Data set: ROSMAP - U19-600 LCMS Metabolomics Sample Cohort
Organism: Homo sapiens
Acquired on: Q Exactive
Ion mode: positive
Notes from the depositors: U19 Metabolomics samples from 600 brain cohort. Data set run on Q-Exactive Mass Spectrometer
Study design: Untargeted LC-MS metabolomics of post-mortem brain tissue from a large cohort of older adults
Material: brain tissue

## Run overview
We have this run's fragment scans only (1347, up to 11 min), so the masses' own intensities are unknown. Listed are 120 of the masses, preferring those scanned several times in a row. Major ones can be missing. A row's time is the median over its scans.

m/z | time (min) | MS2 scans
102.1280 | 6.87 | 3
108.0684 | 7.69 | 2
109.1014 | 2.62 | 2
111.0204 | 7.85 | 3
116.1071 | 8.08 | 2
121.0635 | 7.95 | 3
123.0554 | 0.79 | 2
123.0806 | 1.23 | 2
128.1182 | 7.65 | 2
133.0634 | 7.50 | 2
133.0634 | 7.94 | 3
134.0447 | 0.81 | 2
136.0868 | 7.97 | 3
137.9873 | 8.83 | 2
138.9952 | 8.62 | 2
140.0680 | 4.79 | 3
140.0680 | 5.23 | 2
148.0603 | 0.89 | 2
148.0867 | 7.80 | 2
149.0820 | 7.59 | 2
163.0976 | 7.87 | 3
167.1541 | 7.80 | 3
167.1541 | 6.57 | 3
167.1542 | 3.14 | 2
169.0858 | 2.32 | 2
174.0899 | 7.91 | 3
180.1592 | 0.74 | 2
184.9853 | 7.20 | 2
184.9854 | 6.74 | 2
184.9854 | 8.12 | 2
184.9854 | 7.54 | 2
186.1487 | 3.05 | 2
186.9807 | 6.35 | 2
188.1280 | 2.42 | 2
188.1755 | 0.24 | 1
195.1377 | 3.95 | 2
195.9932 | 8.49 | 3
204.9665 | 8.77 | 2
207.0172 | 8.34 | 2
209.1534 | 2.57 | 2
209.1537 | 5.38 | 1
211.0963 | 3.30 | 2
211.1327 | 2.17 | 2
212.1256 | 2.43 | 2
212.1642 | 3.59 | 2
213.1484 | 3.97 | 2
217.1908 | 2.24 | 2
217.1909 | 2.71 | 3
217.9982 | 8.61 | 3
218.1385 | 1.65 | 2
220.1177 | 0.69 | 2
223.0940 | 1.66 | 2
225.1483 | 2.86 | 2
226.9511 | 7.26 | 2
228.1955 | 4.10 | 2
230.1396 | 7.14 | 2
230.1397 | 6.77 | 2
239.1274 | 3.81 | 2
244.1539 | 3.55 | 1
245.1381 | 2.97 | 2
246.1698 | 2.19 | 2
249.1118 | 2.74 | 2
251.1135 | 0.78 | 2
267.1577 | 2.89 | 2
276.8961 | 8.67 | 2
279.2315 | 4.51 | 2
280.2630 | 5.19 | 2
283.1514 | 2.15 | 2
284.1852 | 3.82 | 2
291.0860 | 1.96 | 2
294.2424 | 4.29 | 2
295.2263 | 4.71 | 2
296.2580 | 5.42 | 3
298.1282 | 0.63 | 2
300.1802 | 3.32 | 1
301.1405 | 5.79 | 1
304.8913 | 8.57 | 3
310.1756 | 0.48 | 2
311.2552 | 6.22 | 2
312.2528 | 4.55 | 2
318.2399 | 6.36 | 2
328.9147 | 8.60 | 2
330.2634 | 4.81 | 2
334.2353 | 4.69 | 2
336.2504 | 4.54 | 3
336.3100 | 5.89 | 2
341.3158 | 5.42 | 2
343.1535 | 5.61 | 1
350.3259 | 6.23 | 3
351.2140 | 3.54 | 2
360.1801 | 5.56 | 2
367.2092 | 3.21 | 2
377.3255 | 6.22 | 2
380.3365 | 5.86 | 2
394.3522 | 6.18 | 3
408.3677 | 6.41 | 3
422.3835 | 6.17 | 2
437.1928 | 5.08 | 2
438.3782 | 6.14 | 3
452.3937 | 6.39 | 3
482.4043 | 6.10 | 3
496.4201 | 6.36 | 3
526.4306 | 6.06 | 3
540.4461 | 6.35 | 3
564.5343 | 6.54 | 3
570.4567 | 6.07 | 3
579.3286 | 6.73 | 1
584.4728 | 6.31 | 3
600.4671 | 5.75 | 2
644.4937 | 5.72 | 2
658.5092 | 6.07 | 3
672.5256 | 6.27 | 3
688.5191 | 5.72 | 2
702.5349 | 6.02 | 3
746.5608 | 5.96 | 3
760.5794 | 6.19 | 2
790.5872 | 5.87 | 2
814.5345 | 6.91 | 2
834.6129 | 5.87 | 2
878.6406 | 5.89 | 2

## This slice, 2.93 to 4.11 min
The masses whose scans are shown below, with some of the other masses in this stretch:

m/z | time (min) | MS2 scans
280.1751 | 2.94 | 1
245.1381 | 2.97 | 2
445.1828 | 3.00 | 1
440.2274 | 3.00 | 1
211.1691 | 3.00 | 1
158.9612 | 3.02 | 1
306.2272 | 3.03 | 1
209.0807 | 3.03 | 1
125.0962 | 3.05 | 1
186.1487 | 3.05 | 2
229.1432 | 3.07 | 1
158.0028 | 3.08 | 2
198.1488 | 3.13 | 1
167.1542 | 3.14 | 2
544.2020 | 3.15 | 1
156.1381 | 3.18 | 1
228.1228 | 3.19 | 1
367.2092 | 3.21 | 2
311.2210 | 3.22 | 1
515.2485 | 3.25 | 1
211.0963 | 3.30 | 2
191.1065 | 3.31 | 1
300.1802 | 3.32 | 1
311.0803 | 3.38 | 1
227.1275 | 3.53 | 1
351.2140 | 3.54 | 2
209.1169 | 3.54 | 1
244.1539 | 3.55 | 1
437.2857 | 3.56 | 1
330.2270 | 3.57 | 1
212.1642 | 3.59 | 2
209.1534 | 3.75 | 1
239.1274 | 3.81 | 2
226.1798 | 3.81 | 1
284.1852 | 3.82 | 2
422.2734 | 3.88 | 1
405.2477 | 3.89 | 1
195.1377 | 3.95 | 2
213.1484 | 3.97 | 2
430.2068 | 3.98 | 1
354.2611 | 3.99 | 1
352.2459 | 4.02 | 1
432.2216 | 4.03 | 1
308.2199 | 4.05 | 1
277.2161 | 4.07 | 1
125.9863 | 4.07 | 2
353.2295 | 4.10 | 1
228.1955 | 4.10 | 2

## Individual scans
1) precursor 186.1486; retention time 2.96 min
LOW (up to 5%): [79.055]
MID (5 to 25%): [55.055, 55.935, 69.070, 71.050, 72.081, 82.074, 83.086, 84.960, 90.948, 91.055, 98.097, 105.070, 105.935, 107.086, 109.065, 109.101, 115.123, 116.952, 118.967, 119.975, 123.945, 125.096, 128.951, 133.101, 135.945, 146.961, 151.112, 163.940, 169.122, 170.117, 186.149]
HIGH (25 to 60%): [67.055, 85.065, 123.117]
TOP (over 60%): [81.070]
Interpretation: Ion C10H20NO2+, likely [M+NH4]+ of C10H16O2; structure open. Confidence 0.80.
Fragment ions:
- 186.149 = C10H20NO2+ precursor
- 170.117 = C9H16NO2+ (loss of CH4)
- 169.122 = C10H17O2+ (loss of NH3)
- 151.112 = C10H15O+ (loss of H2O + NH3)
- 133.101 = C10H13+ (loss of 2 H2O + NH3)
- 125.096 = C8H13O+ (loss of C2H7NO)
- 123.117 = C9H15+ (loss of CH5NO2)
- 109.101 = C8H13+ (loss of C2H7NO2)
- 109.065 = C7H9O+
- 107.086 = C8H11+
- 105.070 = C8H9+
- 91.055 = C7H7+
- 85.065 = C5H9O+
- 83.086 = C6H11+
- 81.070 = C6H9+
- 79.055 = C6H7+
- 71.050 = C4H7O+
- 69.070 = C5H9+
- 67.055 = C5H7+
- 55.055 = C4H7+

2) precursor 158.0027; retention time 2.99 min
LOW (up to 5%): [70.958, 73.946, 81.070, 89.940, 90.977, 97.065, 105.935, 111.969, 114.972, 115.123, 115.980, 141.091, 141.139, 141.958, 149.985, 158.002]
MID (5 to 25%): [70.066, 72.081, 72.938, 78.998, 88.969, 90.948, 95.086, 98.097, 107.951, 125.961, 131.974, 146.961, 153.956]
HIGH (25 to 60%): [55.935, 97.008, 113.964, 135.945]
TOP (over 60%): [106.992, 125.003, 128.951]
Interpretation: Likely iron adduct ion: FeC5H10O2+. This scan alone may not settle the call. Confidence 0.95.

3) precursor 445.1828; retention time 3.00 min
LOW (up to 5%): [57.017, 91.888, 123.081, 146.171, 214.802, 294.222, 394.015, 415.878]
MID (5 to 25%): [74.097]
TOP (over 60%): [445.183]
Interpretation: Tentative composition C22H30NaO8+. This scan alone may not settle the call.

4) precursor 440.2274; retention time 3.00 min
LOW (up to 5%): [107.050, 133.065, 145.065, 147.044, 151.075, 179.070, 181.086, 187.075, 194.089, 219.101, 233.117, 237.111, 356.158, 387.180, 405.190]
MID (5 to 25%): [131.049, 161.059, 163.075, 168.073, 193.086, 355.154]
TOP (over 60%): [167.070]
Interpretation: [M+NH4]+ of C22H30O8; best candidate, uncertain: 5,5'-Dimethoxysecoisolariciresinol, COc1cc(CC(CO)C(CO)Cc2cc(OC)c(O)c(OC)c2)cc(OC)c1O. Confidence 0.53. Likely class: Dibenzylbutane lignans.
Ranked candidates for C22H30O8 [M+NH4]+:
- 5,5'-Dimethoxysecoisolariciresinol, COc1cc(CC(CO)C(CO)Cc2cc(OC)c(O)c(OC)c2)cc(OC)c1O, p=0.53
- none of these, p=0.47
Fragment ions:
- 387.180 = C22H27O6+ (loss of 2 H2O + NH3)
- 355.154 = C21H23O5+
- 193.086 = C11H13O3+
- 187.075 = C12H11O2+
- 181.086 = C10H13O3+
- 167.070 = C9H11O3+
- 163.075 = C10H11O2+
- 161.059 = C10H9O2+
- 131.049 = C9H7O+
- 107.050 = C7H7O+

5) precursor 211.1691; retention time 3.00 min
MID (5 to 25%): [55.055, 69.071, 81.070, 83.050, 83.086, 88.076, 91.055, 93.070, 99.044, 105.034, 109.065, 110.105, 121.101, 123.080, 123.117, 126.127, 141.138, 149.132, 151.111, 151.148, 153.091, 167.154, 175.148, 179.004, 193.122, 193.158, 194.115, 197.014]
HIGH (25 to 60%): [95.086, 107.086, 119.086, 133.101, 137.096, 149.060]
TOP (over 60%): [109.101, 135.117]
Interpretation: Ion C13H23O2+, likely [M+H]+ of C13H22O2; structure open. Confidence 0.80.
Fragment ions:
- 193.158 = C13H21O+ (loss of H2O)
- 175.148 = C13H19+ (loss of 2 H2O)
- 153.091 = C9H13O2+ (loss of C4H10)
- 151.148 = C11H19+ (loss of C2H4O2)
- 151.111 = C10H15O+ (loss of C3H8O)
- 149.132 = C11H17+ (loss of C2H6O2)
- 137.096 = C9H13O+ (loss of C4H10O)
- 135.117 = C10H15+ (loss of C3H8O2)
- 133.101 = C10H13+
- 123.117 = C9H15+ (loss of C4H8O2)
- 123.080 = C8H11O+ (loss of C5H12O)
- 121.101 = C9H13+ (loss of C4H10O2)
- 109.101 = C8H13+
- 109.065 = C7H9O+
- 107.086 = C8H11+
- 99.044 = C5H7O2+
- 95.086 = C7H11+
- 93.070 = C7H9+
- 91.055 = C7H7+
- 83.086 = C6H11+
- 83.050 = C5H7O+
- 81.070 = C6H9+
- 69.071 = C5H9+
- 55.055 = C4H7+

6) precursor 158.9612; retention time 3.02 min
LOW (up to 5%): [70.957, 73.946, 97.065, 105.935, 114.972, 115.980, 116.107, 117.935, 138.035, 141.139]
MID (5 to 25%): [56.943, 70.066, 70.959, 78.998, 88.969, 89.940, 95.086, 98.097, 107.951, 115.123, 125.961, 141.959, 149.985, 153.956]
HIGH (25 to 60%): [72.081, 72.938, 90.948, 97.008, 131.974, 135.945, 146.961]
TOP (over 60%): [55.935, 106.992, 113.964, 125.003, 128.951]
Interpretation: Reads as inorganic or metal-containing ion. Confidence 0.80.

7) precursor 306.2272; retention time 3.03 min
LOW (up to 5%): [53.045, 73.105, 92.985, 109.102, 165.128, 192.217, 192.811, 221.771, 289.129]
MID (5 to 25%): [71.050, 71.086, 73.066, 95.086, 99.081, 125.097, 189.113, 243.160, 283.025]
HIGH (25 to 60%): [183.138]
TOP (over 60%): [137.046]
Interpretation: Tentative composition C15H32NO5+. This scan alone may not settle the call.

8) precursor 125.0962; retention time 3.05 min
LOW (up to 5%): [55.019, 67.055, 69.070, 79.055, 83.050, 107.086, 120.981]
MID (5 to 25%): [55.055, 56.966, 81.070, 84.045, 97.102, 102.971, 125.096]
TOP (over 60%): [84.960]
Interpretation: Ion C8H13O+, likely [M+H]+ of C8H12O; structure open. Much of the strong signal is not assigned to this ion.

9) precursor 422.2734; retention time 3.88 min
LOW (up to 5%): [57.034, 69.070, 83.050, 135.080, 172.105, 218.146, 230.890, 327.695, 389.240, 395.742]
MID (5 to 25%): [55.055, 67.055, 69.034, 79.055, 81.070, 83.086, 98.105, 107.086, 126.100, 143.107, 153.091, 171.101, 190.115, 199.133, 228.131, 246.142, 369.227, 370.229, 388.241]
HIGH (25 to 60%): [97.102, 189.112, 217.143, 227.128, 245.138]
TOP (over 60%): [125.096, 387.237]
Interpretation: Tentative composition C20H40NO8+.
Fragment ions:
- 387.237 = C20H35O7+ (loss of H2O + NH3)
- 369.227 = C20H33O6+ (loss of 2 H2O + NH3)
- 245.138 = C12H21O5+
- 227.128 = C12H19O4+
- 217.143 = C11H21O4+
- 199.133 = C11H19O3+
- 189.112 = C9H17O4+
- 171.101 = C9H15O3+
- 153.091 = C9H13O2+
- 143.107 = C8H15O2+
- 135.080 = C9H11O+
- 125.096 = C8H13O+
- 107.086 = C8H11+
- 97.102 = C7H13+
- 83.086 = C6H11+
- 81.070 = C6H9+
- 79.055 = C6H7+
- 69.034 = C4H5O+
- 67.055 = C5H7+
- 55.055 = C4H7+

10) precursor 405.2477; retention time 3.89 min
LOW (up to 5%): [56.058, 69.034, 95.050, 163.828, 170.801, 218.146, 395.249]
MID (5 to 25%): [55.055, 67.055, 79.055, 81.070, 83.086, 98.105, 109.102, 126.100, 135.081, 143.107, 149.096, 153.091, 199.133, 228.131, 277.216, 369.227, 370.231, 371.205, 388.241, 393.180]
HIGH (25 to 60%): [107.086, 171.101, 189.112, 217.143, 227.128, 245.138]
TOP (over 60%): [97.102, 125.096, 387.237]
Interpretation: Tentative composition C20H37O8+.
Fragment ions:
- 387.237 = C20H35O7+ (loss of H2O)
- 369.227 = C20H33O6+ (loss of 2 H2O)
- 277.216 = C18H29O2+
- 245.138 = C12H21O5+
- 227.128 = C12H19O4+
- 217.143 = C11H21O4+
- 199.133 = C11H19O3+
- 189.112 = C9H17O4+
- 171.101 = C9H15O3+
- 153.091 = C9H13O2+
- 149.096 = C10H13O+
- 143.107 = C8H15O2+
- 135.081 = C9H11O+
- 125.096 = C8H13O+
- 109.102 = C8H13+
- 107.086 = C8H11+
- 97.102 = C7H13+
- 95.050 = C6H7O+
- 83.086 = C6H11+
- 81.070 = C6H9+
- 79.055 = C6H7+
- 69.034 = C4H5O+
- 67.055 = C5H7+
- 55.055 = C4H7+

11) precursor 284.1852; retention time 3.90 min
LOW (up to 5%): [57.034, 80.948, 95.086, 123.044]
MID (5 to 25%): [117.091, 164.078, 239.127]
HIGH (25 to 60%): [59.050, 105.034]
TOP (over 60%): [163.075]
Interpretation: Tentative composition C15H26NO4+. Much of the strong signal is not assigned to this ion.

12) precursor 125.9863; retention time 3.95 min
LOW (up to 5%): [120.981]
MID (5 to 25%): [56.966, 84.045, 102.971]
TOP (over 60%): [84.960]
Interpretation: Likely calcium adduct ion: CaC3H4NO2+. Confidence 0.65.

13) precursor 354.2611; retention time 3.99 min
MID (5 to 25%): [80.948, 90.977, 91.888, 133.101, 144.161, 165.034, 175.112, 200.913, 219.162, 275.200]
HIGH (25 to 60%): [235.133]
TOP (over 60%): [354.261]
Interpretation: The ion is C18H37NNaO4+. This ion alone may not settle the call.

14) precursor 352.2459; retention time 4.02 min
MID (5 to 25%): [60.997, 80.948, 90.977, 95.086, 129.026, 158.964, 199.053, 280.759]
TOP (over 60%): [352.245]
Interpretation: Tentative composition C18H35NNaO4+. This ion alone may not settle the call.

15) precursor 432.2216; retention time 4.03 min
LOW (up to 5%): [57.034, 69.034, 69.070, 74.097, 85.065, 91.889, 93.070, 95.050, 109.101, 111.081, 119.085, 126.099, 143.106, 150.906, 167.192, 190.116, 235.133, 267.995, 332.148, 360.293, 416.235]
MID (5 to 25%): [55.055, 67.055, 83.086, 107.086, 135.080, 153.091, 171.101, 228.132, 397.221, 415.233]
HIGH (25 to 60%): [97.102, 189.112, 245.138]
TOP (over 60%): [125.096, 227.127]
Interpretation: Ion C20H34NO9+, likely [M+NH4]+ of C20H30O9; structure open. This scan alone may not settle the call. Confidence 0.90.
Fragment ions:
- 245.138 = C12H21O5+
- 227.127 = C12H19O4+
- 189.112 = C9H17O4+
- 171.101 = C9H15O3+
- 153.091 = C9H13O2+
- 143.106 = C8H15O2+
- 135.080 = C9H11O+
- 125.096 = C8H13O+
- 107.086 = C8H11+
- 97.102 = C7H13+
- 83.086 = C6H11+
- 67.055 = C5H7+
- 55.055 = C4H7+

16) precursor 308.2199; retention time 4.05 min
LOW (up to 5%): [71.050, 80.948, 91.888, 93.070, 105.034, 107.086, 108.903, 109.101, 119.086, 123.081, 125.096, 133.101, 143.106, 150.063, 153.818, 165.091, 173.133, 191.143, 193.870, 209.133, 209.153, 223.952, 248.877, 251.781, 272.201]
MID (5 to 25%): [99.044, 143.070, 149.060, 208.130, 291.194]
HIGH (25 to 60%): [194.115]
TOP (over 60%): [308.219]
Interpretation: Tentative composition C16H31NNaO3+. This scan alone may not settle the call. Confidence 0.79.
Ranked candidates for C16H31NO3 [M+Na]+:
- Gly-C14:0, CCCCCCCCCCCCCC(=O)NCC(=O)O, p=0.13
- none of these, p=0.87
Fragment ions:
- 308.219 = C16H31NNaO3+ precursor
- 291.194 = C16H28NaO3+ (loss of NH3)
- 209.153 = C13H21O2+
- 208.130 = C10H19NNaO2+
- 194.115 = C9H17NNaO2+
- 191.143 = C13H19O+
- 173.133 = C13H17+
- 165.091 = C10H13O2+
- 143.106 = C8H15O2+
- 143.070 = C7H11O3+
- 133.101 = C10H13+
- 125.096 = C8H13O+
- 123.081 = C8H11O+
- 119.086 = C9H11+
- 109.101 = C8H13+
- 107.086 = C8H11+
- 105.034 = C7H5O+
- 99.044 = C5H7O2+
- 93.070 = C7H9+
- 71.050 = C4H7O+

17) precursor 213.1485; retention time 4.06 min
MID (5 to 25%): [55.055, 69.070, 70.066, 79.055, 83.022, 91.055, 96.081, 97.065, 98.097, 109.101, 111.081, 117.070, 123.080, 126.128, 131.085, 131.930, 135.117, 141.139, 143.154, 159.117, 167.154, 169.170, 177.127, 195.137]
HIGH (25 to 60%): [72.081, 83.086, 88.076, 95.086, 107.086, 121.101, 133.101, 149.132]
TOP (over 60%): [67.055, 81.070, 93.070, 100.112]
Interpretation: Ion C12H21O3+, likely [M+H]+ of C12H20O3; structure open. Confidence 0.81.
Fragment ions:
- 195.137 = C12H19O2+ (loss of H2O)
- 177.127 = C12H17O+ (loss of 2 H2O)
- 159.117 = C12H15+ (loss of 3 H2O)
- 149.132 = C11H17+ (loss of CH2O2 + H2O)
- 135.117 = C10H15+ (loss of C2H6O3)
- 133.101 = C10H13+
- 131.085 = C10H11+
- 123.080 = C8H11O+ (loss of C4H10O2)
- 121.101 = C9H13+ (loss of C3H8O3)
- 117.070 = C9H9+
- 111.081 = C7H11O+
- 109.101 = C8H13+
- 107.086 = C8H11+
- 97.065 = C6H9O+
- 95.086 = C7H11+
- 93.070 = C7H9+
- 91.055 = C7H7+
- 83.086 = C6H11+
- 81.070 = C6H9+
- 79.055 = C6H7+
- 69.070 = C5H9+
- 67.055 = C5H7+
- 55.055 = C4H7+

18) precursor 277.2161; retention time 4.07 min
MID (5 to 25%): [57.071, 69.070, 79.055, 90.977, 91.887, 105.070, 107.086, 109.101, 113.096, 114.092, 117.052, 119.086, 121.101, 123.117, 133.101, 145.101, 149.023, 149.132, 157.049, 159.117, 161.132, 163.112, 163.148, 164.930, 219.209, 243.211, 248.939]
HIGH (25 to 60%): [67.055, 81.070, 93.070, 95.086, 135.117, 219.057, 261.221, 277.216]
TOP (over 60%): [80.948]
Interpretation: The ion is C18H29O2+. Confidence 1.00.
Fragment ions:
- 277.216 = C18H29O2+ precursor
- 163.148 = C12H19+
- 163.112 = C11H15O+
- 161.132 = C12H17+
- 159.117 = C12H15+
- 149.132 = C11H17+
- 145.101 = C11H13+
- 135.117 = C10H15+
- 133.101 = C10H13+
- 123.117 = C9H15+
- 121.101 = C9H13+
- 119.086 = C9H11+
- 113.096 = C7H13O+
- 109.101 = C8H13+
- 107.086 = C8H11+
- 105.070 = C8H9+
- 95.086 = C7H11+
- 93.070 = C7H9+
- 81.070 = C6H9+
- 79.055 = C6H7+
- 69.070 = C5H9+
- 67.055 = C5H7+
- 57.071 = C4H9+

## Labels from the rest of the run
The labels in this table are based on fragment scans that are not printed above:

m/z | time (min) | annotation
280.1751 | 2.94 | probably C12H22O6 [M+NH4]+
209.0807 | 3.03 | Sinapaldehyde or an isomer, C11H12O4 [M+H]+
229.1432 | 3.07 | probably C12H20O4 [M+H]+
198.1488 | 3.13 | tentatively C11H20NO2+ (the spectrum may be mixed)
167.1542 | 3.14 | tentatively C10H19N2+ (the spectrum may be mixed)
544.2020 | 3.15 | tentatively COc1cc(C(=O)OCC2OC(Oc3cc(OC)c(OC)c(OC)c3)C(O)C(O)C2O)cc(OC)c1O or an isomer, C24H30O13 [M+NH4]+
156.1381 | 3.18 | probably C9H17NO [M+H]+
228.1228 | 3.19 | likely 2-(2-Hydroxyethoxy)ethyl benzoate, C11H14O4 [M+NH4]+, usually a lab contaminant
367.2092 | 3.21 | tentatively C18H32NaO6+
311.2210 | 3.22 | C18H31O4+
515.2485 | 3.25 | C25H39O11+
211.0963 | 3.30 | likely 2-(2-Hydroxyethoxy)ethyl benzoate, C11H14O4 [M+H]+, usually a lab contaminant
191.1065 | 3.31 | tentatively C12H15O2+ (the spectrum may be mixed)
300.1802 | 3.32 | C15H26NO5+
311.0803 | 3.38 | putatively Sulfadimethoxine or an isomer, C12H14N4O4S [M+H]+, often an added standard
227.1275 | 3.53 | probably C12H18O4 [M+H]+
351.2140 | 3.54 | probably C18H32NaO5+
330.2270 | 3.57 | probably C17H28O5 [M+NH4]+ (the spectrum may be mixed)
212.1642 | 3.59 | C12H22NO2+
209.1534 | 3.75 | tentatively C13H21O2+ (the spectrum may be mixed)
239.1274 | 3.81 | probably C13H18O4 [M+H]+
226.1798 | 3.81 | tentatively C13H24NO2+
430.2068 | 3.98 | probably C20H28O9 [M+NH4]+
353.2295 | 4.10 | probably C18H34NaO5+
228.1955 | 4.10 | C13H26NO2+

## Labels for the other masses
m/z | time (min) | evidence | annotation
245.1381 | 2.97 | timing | probably [M+H-H2O]+ of the molecule that gives 280.1751 (C12H22O6)
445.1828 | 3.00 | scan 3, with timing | probably [M+Na]+ of the molecule that gives 440.2274 (tentatively 5,5'-Dimethoxysecoisolariciresinol)
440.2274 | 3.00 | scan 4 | tentatively 5,5'-Dimethoxysecoisolariciresinol, C22H30O8 [M+NH4]+
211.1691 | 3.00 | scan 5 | probably C13H22O2 [M+H]+
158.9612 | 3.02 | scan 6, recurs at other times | probably an inorganic or metal-containing ion (perhaps background, or a peak's tail)
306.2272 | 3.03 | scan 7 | tentatively C15H32NO5+
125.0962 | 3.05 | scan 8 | probably C8H12O [M+H]+ (the spectrum may be mixed)
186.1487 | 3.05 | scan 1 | probably C10H16O2 [M+NH4]+
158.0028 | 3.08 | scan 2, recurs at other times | probably an iron adduct ion (perhaps background, or a peak's tail)
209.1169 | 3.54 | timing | probably [M+H-H2O]+ of the molecule that gives 227.1275 (C12H18O4)
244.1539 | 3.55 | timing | probably [M+NH4]+ of the molecule that gives 227.1275 (C12H18O4)
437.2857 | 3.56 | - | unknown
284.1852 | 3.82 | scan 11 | tentatively C15H26NO4+ (the spectrum may be mixed)
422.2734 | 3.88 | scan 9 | tentatively C20H40NO8+
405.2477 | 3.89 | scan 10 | tentatively C20H37O8+
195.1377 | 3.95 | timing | probably [M+H-H2O]+ of the molecule that gives 213.1484 (C12H20O3)
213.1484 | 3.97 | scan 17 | probably C12H20O3 [M+H]+
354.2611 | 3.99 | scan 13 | probably C18H37NNaO4+
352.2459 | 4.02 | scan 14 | tentatively C18H35NNaO4+
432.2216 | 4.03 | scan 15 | probably C20H30O9 [M+NH4]+
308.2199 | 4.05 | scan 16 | tentatively C16H31NNaO3+
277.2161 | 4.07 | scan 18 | C18H29O2+
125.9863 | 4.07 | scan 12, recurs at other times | probably a calcium adduct ion (perhaps background, or a peak's tail)

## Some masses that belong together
- At 2.94 min, 2 masses probably come from one molecule, C12H22O6: 280.1751 [M+NH4]+ and 245.1381 [M+H-H2O]+.
- At 3.00 min, 2 masses probably come from one molecule, tentatively 5,5'-Dimethoxysecoisolariciresinol (C22H30O8): 440.2274 [M+NH4]+ and 445.1828 [M+Na]+.
- At 3.53 min, 3 masses probably come from one molecule, C12H18O4: 227.1275 [M+H]+, 244.1539 [M+NH4]+ and 209.1169 [M+H-H2O]+.
- At 3.97 min, 2 masses probably come from one molecule, C12H20O3: 213.1484 [M+H]+ and 195.1377 [M+H-H2O]+.